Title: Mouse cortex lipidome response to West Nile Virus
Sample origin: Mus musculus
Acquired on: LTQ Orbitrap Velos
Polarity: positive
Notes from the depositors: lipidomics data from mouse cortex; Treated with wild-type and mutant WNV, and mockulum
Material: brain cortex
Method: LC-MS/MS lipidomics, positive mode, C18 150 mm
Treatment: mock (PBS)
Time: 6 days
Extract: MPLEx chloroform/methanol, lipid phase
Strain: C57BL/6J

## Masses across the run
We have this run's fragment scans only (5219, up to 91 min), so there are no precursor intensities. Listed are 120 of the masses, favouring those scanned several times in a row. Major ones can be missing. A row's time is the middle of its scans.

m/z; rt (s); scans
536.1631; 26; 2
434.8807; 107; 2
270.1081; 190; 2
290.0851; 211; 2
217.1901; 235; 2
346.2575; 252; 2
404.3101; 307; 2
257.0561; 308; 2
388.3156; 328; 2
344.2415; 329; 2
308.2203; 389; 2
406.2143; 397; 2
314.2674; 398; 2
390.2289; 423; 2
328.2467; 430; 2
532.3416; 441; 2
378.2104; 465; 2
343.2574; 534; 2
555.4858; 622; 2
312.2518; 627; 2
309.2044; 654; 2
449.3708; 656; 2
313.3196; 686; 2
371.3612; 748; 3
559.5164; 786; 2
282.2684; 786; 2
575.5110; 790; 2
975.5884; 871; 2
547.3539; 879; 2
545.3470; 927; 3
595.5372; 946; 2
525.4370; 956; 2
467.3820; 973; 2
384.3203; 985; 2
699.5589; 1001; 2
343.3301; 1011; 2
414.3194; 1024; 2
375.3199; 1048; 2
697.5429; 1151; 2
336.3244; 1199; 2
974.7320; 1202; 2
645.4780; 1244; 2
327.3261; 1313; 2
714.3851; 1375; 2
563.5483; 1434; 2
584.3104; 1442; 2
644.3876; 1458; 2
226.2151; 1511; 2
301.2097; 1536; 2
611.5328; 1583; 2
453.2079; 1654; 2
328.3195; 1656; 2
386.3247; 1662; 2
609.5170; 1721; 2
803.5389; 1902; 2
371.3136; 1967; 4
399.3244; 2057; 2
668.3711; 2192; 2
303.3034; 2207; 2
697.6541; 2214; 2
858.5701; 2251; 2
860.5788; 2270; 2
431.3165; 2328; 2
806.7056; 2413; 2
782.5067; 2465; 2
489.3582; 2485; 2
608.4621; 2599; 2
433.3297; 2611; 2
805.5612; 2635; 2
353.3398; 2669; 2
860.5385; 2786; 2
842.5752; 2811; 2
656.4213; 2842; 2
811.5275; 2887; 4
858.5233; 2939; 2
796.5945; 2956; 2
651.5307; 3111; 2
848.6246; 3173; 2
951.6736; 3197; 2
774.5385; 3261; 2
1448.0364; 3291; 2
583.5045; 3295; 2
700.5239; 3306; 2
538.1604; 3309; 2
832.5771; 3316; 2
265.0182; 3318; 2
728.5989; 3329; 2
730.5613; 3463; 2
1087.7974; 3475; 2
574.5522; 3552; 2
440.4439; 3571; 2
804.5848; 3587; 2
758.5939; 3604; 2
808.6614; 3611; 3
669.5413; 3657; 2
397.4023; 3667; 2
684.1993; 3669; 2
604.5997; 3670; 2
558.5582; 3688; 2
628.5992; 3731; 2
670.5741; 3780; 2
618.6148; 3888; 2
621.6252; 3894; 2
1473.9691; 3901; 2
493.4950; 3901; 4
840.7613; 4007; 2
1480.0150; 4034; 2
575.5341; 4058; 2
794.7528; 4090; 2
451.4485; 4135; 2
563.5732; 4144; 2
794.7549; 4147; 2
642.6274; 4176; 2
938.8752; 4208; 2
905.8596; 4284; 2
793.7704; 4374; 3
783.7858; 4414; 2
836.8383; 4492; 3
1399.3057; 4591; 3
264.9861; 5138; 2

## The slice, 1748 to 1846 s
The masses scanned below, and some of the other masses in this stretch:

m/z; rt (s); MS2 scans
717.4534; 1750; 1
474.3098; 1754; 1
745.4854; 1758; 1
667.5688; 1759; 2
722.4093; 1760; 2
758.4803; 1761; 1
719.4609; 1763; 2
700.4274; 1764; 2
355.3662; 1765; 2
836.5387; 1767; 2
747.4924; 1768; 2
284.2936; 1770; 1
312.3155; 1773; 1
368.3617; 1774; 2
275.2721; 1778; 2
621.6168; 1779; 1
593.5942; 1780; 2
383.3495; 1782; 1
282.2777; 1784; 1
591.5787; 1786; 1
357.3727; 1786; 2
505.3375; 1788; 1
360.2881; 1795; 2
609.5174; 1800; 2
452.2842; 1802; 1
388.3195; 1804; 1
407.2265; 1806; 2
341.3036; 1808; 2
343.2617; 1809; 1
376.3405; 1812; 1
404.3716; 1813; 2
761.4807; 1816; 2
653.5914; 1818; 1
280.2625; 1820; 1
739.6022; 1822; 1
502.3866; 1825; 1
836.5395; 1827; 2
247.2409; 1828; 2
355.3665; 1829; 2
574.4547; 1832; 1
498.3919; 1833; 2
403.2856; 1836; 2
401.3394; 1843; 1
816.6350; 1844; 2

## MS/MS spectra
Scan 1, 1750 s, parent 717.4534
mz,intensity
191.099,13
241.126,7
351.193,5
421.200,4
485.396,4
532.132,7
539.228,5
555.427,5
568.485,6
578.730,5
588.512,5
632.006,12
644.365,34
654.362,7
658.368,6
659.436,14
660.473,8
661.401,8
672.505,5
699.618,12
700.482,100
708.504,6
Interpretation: Best ion formula, uncertain: C42H61N4O6+. This scan alone may not settle the call.

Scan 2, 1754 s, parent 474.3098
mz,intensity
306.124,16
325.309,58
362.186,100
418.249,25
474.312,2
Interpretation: Best ion formula, uncertain: C28H45NO3P+. This scan alone may not settle the call. Estimated probability 0.70.
Ranked candidates for C28H44NO3P [M+H]+: CC(C)(C)c1ccc(OP(N)(=O)Oc2ccc(C(C)(C)C)cc2C(C)(C)C)c(C(C)(C)C)c1 (in silico) (0.11); other (0.89)

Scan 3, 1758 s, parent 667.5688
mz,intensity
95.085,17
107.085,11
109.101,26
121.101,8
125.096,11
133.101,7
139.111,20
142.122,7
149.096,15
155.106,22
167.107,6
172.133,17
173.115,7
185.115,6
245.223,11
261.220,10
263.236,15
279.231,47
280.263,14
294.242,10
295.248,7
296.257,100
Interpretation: Candidate ion formulas, none certain: C38H75N4O5+ 0.09. Fragments with one fitting formula: 125.096 C8H13O+, 121.101 C9H13+, 109.101 C8H13+, 107.085 C8H11+, 95.085 C7H11+.

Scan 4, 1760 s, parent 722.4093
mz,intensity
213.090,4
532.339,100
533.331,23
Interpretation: Tentatively Antioxidant TH-1790, Cc1cc(C(C)(C)C)c(O)c(C)c1Cn1c(=O)n(Cc2c(C)cc(C(C)(C)C)c(O)c2C)c(=O)n(Cc2c(C)cc(C(C)(C)C)c(O)c2C)c1=O (C42H57N3O6, [M+Na]+). Estimated probability 0.53. Likely class: Benzene and substituted derivatives. This scan alone may not settle the call.
Ranked candidates for C42H57N3O6 [M+Na]+: Antioxidant TH-1790, Cc1cc(C(C)(C)C)c(O)c(C)c1Cn1c(=O)n(Cc2c(C)cc(C(C)(C)C)c(O)c2C)c(=O)n(Cc2c(C)cc(C(C)(C)C)c(O)c2C)c1=O (0.53); CCc1cc(Cn2c(=O)n(Cc3cc(CC)c(O)c(C(C)(C)C)c3)c(=O)n(Cc3cc(CC)c(O)c(C(C)(C)C)c3)c2=O)cc(C(C)(C)C)c1O (0.03); CC(C)c1cc(Cn2c(=O)n(Cc3cc(C(C)C)c(O)c(C(C)C)c3)c(=O)n(Cc3cc(C(C)C)c(O)c(C(C)C)c3)c2=O)cc(C(C)C)c1O (0.03); other (0.41)

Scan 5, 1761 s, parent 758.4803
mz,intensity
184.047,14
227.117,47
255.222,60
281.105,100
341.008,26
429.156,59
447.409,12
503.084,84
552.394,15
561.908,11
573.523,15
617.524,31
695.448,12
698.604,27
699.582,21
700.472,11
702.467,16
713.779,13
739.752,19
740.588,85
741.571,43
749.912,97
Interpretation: Best ion formula, uncertain: C44H64N5O6+. This ion alone may not settle the call. Much of the strong signal is not assigned to this ion.

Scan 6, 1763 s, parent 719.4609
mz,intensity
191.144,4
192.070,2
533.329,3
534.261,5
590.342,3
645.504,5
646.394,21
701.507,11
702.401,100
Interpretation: Best ion formula, uncertain: C42H61N4O6+. What was isolated is the M+2 isotope of that ion.

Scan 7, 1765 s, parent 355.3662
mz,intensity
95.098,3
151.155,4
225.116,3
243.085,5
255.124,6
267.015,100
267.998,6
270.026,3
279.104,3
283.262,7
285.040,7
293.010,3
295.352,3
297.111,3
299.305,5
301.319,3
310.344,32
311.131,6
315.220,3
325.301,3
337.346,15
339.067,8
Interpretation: Reads as siloxane background ion. This scan alone may not settle the call. Estimated probability 0.93.

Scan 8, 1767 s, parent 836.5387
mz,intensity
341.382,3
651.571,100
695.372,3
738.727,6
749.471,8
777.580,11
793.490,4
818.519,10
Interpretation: Composition C46H79NO10P+; not identified further. Estimated probability 0.98. Likely class: Glycerophospholipids. This scan alone may not settle the call.

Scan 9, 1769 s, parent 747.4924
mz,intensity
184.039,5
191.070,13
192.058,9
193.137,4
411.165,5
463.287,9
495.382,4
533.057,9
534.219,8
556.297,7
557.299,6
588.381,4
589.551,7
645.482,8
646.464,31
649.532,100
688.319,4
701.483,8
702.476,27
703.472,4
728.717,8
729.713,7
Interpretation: Best ion formula, uncertain: C41H73NaO8P+. This scan alone may not settle the call.

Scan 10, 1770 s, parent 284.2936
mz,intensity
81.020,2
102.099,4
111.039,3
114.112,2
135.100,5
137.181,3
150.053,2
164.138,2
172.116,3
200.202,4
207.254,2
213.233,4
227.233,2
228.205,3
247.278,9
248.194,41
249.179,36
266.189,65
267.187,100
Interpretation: Best ion formula, uncertain: C18H38NO+. Much of the strong signal is not assigned to this ion.

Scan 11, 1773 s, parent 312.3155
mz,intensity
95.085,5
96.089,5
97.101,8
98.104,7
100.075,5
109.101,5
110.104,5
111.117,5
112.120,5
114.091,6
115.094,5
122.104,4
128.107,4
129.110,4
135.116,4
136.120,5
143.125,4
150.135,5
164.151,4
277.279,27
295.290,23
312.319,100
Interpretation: Neutral losses: NH3 to 295.290, H2O + NH3 to 277.279. Fragments with one fitting formula: 111.117 C8H15+, 109.101 C8H13+, 100.075 C5H10NO+, 97.101 C7H13+, 95.085 C7H11+.

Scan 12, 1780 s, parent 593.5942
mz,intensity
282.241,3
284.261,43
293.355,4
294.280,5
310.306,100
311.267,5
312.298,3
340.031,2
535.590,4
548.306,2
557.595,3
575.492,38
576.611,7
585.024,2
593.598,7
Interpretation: Likely formula C38H76N2O2 ([M+H]+, ion C38H77N2O2+). Much of the strong signal is not assigned to this ion.

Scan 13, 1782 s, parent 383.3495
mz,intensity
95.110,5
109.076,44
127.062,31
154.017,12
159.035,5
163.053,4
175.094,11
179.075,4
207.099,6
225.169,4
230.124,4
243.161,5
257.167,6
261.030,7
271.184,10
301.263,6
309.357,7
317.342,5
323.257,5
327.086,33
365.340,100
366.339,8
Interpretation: Best ion formula, uncertain: C24H47O3+.

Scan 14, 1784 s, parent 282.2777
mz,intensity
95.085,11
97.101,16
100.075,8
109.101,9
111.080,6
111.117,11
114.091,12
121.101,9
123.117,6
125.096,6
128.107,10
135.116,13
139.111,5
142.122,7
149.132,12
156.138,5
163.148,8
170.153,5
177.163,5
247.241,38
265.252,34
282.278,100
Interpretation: Peaks explained: 265.252 C18H33O+, 247.241 C18H31+, 135.116 C10H15+, 97.101 C7H13+. Tentatively the lipid FA 18:1 amide (C18H35NO, [M+H]+). Estimated probability 0.53.

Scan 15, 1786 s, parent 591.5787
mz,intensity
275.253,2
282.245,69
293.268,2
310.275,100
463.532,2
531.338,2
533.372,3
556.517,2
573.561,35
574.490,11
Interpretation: Best ion formula, uncertain: C38H75N2O2+.

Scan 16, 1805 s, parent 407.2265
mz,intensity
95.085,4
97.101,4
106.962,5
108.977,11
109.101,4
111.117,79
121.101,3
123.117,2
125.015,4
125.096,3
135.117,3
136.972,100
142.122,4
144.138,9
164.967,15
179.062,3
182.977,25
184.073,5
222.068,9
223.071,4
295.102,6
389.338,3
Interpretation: Peaks explained: 182.977 C4H7O4S2+, 136.972 C3H5O2S2+, 111.117 C8H15+. Likely formula C20H38O4S2 ([M+H]+, ion C20H39O4S2+). Estimated probability 0.94.
Ranked candidates for C20H38O4S2 [M+H]+: CCCCC(CC)COC(=O)CSSCC(=O)OCC(CC)CCCC (0.26); CC(C)CCCCCOC(=O)CSSCC(=O)OCCCCCC(C)C (0.12); octyl 2-[(2-octoxy-2-oxoethyl)disulfanyl]acetate, CCCCCCCCOC(=O)CSSCC(=O)OCCCCCCCC (0.06); other (0.56)

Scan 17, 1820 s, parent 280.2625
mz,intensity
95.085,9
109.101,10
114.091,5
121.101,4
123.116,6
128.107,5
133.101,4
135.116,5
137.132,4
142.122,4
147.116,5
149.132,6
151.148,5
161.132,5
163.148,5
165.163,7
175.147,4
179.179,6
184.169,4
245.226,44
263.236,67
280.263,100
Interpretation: Composition C18H34NO+; not identified further. Estimated probability 1.00. Likely class: Fatty Acyls.

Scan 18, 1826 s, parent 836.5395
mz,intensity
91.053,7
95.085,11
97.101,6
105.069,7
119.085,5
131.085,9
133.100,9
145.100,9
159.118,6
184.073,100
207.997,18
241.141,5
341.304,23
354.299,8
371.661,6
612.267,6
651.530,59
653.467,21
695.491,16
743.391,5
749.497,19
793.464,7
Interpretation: Fragments are those of a phosphatidylserine. Mass fits PS 40:6, C46H78NO10P, as [M+H]+. Only the total of carbons and double bonds is known.

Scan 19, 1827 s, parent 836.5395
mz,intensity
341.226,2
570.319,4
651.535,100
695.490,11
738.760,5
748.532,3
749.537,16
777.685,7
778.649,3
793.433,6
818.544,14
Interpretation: PS 40:6, C46H78NO10P, [M+H]+; phosphatidylserine by its class-specific fragments. Only the total of carbons and double bonds is known.

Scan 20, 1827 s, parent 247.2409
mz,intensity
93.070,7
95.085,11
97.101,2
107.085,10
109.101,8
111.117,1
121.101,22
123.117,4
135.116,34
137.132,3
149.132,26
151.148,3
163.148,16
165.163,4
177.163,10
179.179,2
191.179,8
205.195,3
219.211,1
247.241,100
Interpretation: Fragment formulas: 149.132 C11H17+, 135.116 C10H15+, 121.101 C9H13+. Composition C18H31+; not identified further. Estimated probability 1.00.

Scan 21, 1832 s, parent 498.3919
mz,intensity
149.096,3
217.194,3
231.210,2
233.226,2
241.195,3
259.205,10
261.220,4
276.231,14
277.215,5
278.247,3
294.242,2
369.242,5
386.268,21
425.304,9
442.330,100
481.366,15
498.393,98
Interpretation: Composition C32H52NO3+; not identified further. Estimated probability 0.94.

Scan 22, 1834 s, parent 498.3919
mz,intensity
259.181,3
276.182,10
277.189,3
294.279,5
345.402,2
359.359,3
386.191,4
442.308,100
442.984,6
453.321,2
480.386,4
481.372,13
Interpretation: Composition C32H52NO3+; not identified further. This scan alone may not settle the call. Much of the strong signal is not assigned to this ion.

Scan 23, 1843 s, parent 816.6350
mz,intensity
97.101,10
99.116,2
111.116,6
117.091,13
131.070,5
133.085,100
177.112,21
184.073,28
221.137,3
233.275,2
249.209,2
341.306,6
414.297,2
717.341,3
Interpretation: Likely formula C42H86O13 ([M+NH4]+, ion C42H90NO13+). Estimated probability 0.91. Likely class: Organooxygen compounds.
Ranked candidates for C42H86O13 [M+NH4]+: CCCCCCCCCCCCCCCCCCOCCOCCOCCOCCOCCOCCOCCOCCOCCOCCOCCOCCO (0.49); other (0.51)

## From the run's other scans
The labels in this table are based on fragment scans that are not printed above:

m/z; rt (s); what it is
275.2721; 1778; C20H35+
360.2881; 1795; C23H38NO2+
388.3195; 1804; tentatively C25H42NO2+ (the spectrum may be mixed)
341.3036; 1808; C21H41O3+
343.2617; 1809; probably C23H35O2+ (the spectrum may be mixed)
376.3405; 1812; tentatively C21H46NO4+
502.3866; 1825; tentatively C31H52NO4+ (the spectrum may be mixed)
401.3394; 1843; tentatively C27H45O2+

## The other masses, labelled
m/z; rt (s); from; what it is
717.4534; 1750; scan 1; tentatively C42H61N4O6+
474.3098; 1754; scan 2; tentatively C28H45NO3P+
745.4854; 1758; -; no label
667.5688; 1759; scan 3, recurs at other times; no label (perhaps background, or a peak's tail)
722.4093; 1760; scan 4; tentatively Antioxidant TH-1790, C42H57N3O6 [M+Na]+, usually a lab contaminant
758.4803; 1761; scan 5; tentatively C44H64N5O6+ (the spectrum may be mixed)
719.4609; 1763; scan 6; perhaps an isotope peak of C42H61N4O6+
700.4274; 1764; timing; probably [M+H]+ of the molecule that gives 722.4093 (tentatively Antioxidant TH-1790), usually a lab contaminant
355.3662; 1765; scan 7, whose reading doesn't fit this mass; no label
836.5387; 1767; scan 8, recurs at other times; probably C46H79NO10P+ (perhaps background, or a peak's tail)
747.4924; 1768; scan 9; tentatively C41H73NaO8P+
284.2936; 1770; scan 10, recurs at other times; tentatively C18H38NO+ (the spectrum may be mixed) (perhaps background, or a peak's tail)
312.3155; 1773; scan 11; no label
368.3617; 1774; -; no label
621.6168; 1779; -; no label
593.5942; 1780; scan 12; probably C38H76N2O2 [M+H]+ (the spectrum may be mixed)
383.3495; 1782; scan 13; tentatively C24H47O3+
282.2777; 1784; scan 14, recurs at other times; tentatively FA 18:1 amide, C18H35NO [M+H]+, usually a lab contaminant (perhaps background, or a peak's tail)
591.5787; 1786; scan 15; tentatively C38H75N2O2+
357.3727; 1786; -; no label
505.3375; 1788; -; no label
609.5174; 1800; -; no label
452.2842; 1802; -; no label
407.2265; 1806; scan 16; probably C20H38O4S2 [M+H]+
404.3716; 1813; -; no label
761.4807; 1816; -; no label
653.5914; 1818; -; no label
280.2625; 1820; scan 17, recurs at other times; C18H34NO+ (perhaps background, or a peak's tail)
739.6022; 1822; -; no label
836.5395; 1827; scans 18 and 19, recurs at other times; PS 40:6, C46H78NO10P [M+H]+ (perhaps background, or a peak's tail)
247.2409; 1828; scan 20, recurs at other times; C18H31+ (perhaps background, or a peak's tail)
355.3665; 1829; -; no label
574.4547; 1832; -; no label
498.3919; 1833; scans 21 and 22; C32H52NO3+
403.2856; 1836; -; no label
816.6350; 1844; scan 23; probably C42H86O13 [M+NH4]+

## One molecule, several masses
- At 1760 s, 2 masses probably come from one molecule, tentatively Antioxidant TH-1790 (C42H57N3O6), usually a lab contaminant: 722.4093 [M+Na]+ and 700.4274 [M+H]+.